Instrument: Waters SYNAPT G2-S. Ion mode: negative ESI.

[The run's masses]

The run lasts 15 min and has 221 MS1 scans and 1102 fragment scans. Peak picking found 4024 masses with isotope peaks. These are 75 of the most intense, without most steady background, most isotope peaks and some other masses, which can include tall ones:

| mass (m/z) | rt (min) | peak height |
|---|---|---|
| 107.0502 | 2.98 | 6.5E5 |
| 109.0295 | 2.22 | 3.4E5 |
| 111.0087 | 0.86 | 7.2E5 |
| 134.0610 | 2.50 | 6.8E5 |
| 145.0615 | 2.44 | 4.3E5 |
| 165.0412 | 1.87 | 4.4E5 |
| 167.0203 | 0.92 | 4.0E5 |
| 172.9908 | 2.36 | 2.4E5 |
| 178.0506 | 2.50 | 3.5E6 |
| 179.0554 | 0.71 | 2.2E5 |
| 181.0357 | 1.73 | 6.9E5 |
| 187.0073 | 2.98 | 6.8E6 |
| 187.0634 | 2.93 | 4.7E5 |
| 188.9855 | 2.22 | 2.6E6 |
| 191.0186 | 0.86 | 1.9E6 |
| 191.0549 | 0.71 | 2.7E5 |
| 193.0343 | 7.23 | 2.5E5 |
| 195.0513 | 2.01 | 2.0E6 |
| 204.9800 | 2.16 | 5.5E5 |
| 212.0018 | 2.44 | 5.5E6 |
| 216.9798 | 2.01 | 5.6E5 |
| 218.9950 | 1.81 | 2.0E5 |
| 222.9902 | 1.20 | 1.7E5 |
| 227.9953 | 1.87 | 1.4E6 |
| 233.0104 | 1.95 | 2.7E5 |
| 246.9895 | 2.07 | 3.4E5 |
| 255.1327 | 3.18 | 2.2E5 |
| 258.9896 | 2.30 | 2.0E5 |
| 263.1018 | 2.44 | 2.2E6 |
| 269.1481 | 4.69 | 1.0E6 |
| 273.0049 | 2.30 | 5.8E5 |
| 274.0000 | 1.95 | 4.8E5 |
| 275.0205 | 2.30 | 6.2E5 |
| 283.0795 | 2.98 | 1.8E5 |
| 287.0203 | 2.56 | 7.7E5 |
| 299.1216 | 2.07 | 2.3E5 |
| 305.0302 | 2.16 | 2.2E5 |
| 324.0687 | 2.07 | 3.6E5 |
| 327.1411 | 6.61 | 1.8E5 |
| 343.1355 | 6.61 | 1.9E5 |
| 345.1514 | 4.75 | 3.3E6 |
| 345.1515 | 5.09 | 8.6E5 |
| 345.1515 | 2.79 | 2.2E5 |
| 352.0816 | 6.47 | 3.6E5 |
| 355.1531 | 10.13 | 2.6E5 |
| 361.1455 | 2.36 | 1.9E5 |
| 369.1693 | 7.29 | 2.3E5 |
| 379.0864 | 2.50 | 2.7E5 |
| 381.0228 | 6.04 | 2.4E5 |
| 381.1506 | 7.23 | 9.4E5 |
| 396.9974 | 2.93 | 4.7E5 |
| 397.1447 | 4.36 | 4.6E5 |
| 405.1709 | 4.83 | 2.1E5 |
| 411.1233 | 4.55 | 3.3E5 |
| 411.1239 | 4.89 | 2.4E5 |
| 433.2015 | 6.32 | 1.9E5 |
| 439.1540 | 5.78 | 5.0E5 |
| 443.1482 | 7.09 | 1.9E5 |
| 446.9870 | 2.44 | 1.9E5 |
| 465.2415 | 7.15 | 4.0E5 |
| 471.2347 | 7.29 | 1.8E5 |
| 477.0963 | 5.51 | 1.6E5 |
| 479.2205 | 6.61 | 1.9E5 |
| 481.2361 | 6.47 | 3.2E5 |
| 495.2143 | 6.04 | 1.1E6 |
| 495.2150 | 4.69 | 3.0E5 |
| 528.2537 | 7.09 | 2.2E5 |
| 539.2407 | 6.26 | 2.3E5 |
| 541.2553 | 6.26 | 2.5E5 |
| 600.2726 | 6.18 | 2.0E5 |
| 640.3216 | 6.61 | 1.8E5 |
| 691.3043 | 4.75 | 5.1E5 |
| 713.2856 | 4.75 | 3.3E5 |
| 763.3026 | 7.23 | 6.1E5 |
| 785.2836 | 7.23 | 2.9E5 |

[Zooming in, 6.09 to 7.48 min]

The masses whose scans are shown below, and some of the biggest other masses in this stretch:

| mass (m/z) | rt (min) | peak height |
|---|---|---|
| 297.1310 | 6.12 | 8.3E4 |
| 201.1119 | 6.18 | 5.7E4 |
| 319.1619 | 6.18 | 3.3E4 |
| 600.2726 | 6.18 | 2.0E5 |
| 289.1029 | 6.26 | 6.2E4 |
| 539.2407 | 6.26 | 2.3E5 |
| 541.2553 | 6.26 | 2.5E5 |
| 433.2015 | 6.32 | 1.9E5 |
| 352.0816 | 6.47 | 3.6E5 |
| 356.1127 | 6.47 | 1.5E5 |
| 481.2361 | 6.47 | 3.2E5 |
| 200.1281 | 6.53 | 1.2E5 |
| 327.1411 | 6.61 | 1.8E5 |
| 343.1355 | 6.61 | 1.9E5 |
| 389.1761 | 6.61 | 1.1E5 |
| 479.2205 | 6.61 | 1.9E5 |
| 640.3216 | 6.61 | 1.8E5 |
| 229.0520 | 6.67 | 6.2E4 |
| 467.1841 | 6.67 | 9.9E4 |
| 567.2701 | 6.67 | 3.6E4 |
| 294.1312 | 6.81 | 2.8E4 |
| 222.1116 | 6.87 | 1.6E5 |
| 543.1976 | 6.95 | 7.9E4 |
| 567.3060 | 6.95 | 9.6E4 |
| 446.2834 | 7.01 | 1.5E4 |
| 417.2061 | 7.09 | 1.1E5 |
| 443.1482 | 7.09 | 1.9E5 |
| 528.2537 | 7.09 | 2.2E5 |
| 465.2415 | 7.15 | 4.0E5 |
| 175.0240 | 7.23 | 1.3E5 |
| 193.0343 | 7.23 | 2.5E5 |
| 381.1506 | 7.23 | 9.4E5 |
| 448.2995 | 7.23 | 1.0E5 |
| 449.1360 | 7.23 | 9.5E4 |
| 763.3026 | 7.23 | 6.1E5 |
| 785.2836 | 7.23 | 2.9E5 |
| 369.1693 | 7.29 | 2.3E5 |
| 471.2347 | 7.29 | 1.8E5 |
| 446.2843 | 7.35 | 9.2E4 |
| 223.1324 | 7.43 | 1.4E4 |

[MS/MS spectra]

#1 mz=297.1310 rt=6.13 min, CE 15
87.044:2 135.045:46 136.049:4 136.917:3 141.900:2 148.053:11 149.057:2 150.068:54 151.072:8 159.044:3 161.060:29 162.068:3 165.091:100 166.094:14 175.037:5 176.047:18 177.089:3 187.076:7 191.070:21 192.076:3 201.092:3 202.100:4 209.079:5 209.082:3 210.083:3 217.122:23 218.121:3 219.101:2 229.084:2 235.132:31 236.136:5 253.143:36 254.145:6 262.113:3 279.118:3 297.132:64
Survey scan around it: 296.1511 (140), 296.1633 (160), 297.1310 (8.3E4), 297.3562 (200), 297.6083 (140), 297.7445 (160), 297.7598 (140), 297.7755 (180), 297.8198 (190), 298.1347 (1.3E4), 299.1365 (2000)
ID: Likely formula C15H22O6 ([M-H]-, ion C15H21O6-). Confidence 0.98.
Assigned peaks: 297.132 precursor | 253.143 C14H21O4- (CO2 lost) | 217.122 C14H17O2- (CH4O4 lost) | 191.070 C11H11O3- (C4H10O3 lost) | 187.076 C12H11O2- | 165.091 C10H13O2- (C5H8O4 lost) | 161.060 C10H9O2- (C5H12O4 lost) | 135.045 C8H7O2- (C7H14O4 lost)

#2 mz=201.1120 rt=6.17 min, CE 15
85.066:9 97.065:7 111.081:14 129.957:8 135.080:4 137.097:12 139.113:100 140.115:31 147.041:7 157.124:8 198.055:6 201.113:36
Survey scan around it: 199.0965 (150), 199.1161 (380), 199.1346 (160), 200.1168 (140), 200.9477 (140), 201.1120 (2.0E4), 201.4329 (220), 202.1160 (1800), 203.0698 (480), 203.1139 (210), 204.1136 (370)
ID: Likely formula C10H18O4 ([M-H]-, ion C10H17O4-). Confidence 0.96. Class: Fatty Acyls.
Assigned peaks: 201.113 precursor | 157.124 C9H17O2- (CO2 lost) | 139.113 C9H15O- (CH2O3 lost) | 137.097 C9H13O- (CH2O2 + H2O lost) | 135.080 C9H11O- | 111.081 C7H11O- (C3H6O3 lost) | 97.065 C6H9O- (C4H8O3 lost) | 85.066 C5H9O- (C5H8O3 lost)

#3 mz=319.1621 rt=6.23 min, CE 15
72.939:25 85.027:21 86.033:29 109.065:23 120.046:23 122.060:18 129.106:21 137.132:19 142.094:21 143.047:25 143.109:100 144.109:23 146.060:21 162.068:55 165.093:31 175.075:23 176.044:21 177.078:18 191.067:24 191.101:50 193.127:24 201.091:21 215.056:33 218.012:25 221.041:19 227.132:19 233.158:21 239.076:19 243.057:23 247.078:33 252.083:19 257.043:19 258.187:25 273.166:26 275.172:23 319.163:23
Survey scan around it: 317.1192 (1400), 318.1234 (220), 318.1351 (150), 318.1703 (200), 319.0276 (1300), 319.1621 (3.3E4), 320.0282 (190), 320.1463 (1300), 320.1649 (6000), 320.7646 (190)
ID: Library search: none. No confident formula. Mass differences fit CO2 to 275.172.

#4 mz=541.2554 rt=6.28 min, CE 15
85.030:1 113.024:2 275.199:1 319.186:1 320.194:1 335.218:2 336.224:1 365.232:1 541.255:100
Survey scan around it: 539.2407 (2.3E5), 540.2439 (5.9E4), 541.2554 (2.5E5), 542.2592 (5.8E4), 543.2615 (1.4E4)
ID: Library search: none. Candidate ion formulas, none certain: C29H37N2O8- 0.12.

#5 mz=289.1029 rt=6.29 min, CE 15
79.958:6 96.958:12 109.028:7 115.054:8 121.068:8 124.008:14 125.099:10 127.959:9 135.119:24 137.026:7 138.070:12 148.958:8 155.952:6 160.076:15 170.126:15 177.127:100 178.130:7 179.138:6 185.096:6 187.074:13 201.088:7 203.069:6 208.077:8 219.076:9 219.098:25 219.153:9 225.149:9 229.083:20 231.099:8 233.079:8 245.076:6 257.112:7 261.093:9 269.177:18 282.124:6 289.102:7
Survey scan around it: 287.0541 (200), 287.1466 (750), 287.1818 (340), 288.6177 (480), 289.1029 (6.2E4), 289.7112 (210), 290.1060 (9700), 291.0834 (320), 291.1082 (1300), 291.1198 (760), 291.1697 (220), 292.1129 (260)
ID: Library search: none. Candidate ion formulas, none certain: C13H22O3PS- 0.17. Mass differences fit C2H4O2 to 229.083.

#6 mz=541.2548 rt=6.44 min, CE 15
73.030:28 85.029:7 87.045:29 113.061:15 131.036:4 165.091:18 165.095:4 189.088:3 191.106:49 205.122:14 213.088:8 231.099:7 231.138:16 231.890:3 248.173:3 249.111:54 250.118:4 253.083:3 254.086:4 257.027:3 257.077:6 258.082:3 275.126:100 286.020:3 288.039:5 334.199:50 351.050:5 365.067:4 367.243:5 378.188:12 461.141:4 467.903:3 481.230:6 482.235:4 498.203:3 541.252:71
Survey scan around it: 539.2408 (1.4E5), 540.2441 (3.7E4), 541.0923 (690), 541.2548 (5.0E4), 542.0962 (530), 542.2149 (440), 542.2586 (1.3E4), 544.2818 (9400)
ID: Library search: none. No confident formula.

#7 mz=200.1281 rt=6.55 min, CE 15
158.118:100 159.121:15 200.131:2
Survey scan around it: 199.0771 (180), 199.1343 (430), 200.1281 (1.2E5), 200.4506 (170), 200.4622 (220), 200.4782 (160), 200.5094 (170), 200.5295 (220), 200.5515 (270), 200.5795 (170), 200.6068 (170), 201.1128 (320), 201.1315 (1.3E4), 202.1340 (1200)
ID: Likely formula C10H19NO3 ([M-H]-, ion C10H18NO3-). Confidence 0.99.
Assigned peaks: 200.131 precursor | 158.118 C8H16NO2- (C2H2O lost)
Candidates for C10H19NO3 [M-H]-, with the chance of each: N-Acetylaminooctanoic acid, CCCCCCC(NC(C)=O)C(=O)O 0.43 | 2-acetamido-6-methylheptanoic acid, CC(=O)NC(CCCC(C)C)C(=O)O 0.05 | 2-acetamido-5,5-dimethylhexanoic acid, CC(=O)NC(CCC(C)(C)C)C(=O)O 0.04 | something else 0.48

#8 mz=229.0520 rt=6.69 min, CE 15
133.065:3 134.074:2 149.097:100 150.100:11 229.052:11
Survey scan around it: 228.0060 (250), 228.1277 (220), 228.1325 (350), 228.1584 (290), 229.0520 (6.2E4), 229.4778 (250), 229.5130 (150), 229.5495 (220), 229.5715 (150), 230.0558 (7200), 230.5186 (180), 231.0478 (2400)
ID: Likely formula C10H14O4S ([M-H]-, ion C10H13O4S-). Confidence 1.00.
Assigned peaks: 229.052 precursor | 149.097 C10H13O- (SO3 lost)
Candidates for C10H14O4S [M-H]-, with the chance of each: (2-methyl-5-propan-2-ylphenyl) hydrogen sulfate, Cc1ccc(C(C)C)cc1OS(=O)(=O)O 0.09 | CC(C)(C)c1cccc(OS(=O)(=O)O)c1 (in silico) 0.05 | thymol sulfate, Cc1ccc(C(C)C)c(OS(=O)(=O)O)c1 0.04 | (4-tert-butylphenyl) hydrogen sulfate, CC(C)(C)c1ccc(OS(=O)(=O)O)cc1 (in silico) 0.03 | something else 0.79

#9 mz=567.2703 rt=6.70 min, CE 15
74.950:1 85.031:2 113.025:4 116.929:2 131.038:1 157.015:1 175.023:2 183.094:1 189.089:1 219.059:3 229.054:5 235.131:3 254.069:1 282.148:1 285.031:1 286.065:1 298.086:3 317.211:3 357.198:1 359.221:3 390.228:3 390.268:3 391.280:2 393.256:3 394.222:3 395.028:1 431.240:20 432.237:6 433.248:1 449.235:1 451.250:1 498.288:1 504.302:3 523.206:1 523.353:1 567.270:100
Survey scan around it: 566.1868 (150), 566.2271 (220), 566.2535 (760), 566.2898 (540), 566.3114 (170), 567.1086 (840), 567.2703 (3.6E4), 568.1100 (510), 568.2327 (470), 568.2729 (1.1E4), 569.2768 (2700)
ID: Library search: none. No confident formula.

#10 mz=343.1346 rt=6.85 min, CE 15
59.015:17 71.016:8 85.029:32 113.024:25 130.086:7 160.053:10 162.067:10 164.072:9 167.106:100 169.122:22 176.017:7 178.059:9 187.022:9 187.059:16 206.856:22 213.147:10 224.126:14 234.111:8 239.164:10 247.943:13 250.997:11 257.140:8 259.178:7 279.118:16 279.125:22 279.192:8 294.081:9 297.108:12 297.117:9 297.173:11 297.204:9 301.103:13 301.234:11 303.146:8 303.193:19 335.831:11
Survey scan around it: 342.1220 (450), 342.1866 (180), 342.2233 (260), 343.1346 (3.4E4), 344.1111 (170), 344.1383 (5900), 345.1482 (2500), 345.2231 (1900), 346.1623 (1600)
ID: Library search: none. No confident formula. Mass differences fit CH2O2 + H2O to 279.118.

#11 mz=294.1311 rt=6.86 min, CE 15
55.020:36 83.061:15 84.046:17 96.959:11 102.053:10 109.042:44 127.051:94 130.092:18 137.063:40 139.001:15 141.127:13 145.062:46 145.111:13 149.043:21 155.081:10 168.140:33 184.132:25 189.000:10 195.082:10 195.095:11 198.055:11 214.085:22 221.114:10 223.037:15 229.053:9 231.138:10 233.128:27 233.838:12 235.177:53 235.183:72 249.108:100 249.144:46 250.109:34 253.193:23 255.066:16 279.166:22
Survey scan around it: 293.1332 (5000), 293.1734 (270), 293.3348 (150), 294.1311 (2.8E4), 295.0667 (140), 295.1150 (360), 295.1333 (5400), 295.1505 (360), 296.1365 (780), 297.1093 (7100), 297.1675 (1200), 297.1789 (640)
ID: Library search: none. No confident formula. Mass differences fit CH3NO to 249.108.

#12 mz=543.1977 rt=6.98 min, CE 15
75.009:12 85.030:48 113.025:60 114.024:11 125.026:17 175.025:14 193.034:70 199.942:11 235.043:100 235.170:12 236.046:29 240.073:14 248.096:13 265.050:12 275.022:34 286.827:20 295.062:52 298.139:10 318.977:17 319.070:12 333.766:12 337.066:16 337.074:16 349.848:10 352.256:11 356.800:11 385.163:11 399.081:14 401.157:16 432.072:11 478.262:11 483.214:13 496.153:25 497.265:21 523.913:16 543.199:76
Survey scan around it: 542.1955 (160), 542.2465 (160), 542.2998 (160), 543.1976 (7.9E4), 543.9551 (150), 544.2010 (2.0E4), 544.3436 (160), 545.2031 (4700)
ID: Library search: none. No confident formula.

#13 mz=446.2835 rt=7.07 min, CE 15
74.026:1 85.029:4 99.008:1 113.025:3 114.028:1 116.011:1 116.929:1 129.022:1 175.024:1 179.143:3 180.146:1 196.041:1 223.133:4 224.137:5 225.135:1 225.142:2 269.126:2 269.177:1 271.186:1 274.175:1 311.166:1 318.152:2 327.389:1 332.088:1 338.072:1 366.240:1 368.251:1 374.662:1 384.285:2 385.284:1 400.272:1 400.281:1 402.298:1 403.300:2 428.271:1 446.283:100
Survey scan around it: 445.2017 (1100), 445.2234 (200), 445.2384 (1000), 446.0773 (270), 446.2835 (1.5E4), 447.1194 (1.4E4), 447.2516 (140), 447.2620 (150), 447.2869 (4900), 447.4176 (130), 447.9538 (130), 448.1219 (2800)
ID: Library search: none. No confident formula. Mass differences fit CH2O2 to 400.281.

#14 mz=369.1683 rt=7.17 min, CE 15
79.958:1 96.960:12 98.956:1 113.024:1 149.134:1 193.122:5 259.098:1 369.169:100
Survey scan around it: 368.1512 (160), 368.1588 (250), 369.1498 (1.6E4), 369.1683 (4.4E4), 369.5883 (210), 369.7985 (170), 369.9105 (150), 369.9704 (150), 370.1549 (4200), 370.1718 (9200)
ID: Tentative composition C22H25O5-. Possibly formed in the source.

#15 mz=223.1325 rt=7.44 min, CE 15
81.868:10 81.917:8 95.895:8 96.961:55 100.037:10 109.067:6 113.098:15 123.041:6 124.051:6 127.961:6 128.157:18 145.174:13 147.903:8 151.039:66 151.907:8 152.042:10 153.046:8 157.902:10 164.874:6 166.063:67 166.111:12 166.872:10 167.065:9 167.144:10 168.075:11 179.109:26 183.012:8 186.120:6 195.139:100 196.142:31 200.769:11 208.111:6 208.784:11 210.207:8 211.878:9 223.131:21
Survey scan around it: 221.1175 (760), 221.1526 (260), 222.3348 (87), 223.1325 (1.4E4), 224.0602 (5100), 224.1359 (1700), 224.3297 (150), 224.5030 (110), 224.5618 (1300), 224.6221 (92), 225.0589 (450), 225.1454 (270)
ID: Likely formula C13H20O3 ([M-H]-, ion C13H19O3-). A better scan would help confirm this. Confidence 0.92.
Assigned peaks: 195.139 C12H19O2- (CO lost) | 179.109 C11H15O2- (C2H4O lost) | 167.144 C11H19O- (C2O2 lost) | 151.039 C8H7O3- (C5H12 lost) | 113.098 C7H13O- (C6H6O2 lost) | 109.067 C7H9O- (C6H10O2 lost)

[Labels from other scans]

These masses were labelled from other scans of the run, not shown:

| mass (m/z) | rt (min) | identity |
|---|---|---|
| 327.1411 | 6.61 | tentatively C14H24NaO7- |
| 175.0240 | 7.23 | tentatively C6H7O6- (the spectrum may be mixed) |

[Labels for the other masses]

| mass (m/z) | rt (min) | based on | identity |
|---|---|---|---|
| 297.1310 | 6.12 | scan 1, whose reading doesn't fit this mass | not assigned |
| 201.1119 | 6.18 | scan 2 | probably C10H18O4 [M-H]- |
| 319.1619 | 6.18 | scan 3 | not assigned |
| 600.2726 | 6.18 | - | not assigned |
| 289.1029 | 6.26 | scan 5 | not assigned |
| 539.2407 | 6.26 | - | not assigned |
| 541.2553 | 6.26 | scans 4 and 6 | not assigned |
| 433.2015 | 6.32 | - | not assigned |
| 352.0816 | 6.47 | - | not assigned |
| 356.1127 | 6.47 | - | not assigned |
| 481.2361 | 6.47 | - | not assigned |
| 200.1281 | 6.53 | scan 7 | probably C10H19NO3 [M-H]- |
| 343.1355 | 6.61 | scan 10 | not assigned |
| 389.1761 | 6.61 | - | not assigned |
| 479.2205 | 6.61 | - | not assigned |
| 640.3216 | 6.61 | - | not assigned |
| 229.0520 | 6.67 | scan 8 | probably C10H14O4S [M-H]- |
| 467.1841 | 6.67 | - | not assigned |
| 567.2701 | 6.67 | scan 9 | not assigned |
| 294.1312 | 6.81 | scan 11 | not assigned |
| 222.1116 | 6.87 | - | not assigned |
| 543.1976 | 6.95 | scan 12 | not assigned |
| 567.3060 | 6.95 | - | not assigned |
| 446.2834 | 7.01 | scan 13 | not assigned |
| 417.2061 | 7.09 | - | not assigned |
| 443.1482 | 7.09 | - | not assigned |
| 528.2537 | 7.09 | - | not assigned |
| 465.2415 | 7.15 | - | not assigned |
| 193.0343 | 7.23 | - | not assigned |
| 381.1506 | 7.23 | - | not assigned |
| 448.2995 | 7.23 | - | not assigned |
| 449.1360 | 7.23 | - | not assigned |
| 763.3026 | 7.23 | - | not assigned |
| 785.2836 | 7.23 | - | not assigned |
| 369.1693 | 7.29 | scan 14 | tentatively C22H25O5- |
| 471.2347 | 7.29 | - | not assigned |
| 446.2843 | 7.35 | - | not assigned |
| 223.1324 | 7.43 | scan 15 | probably C13H20O3 [M-H]- |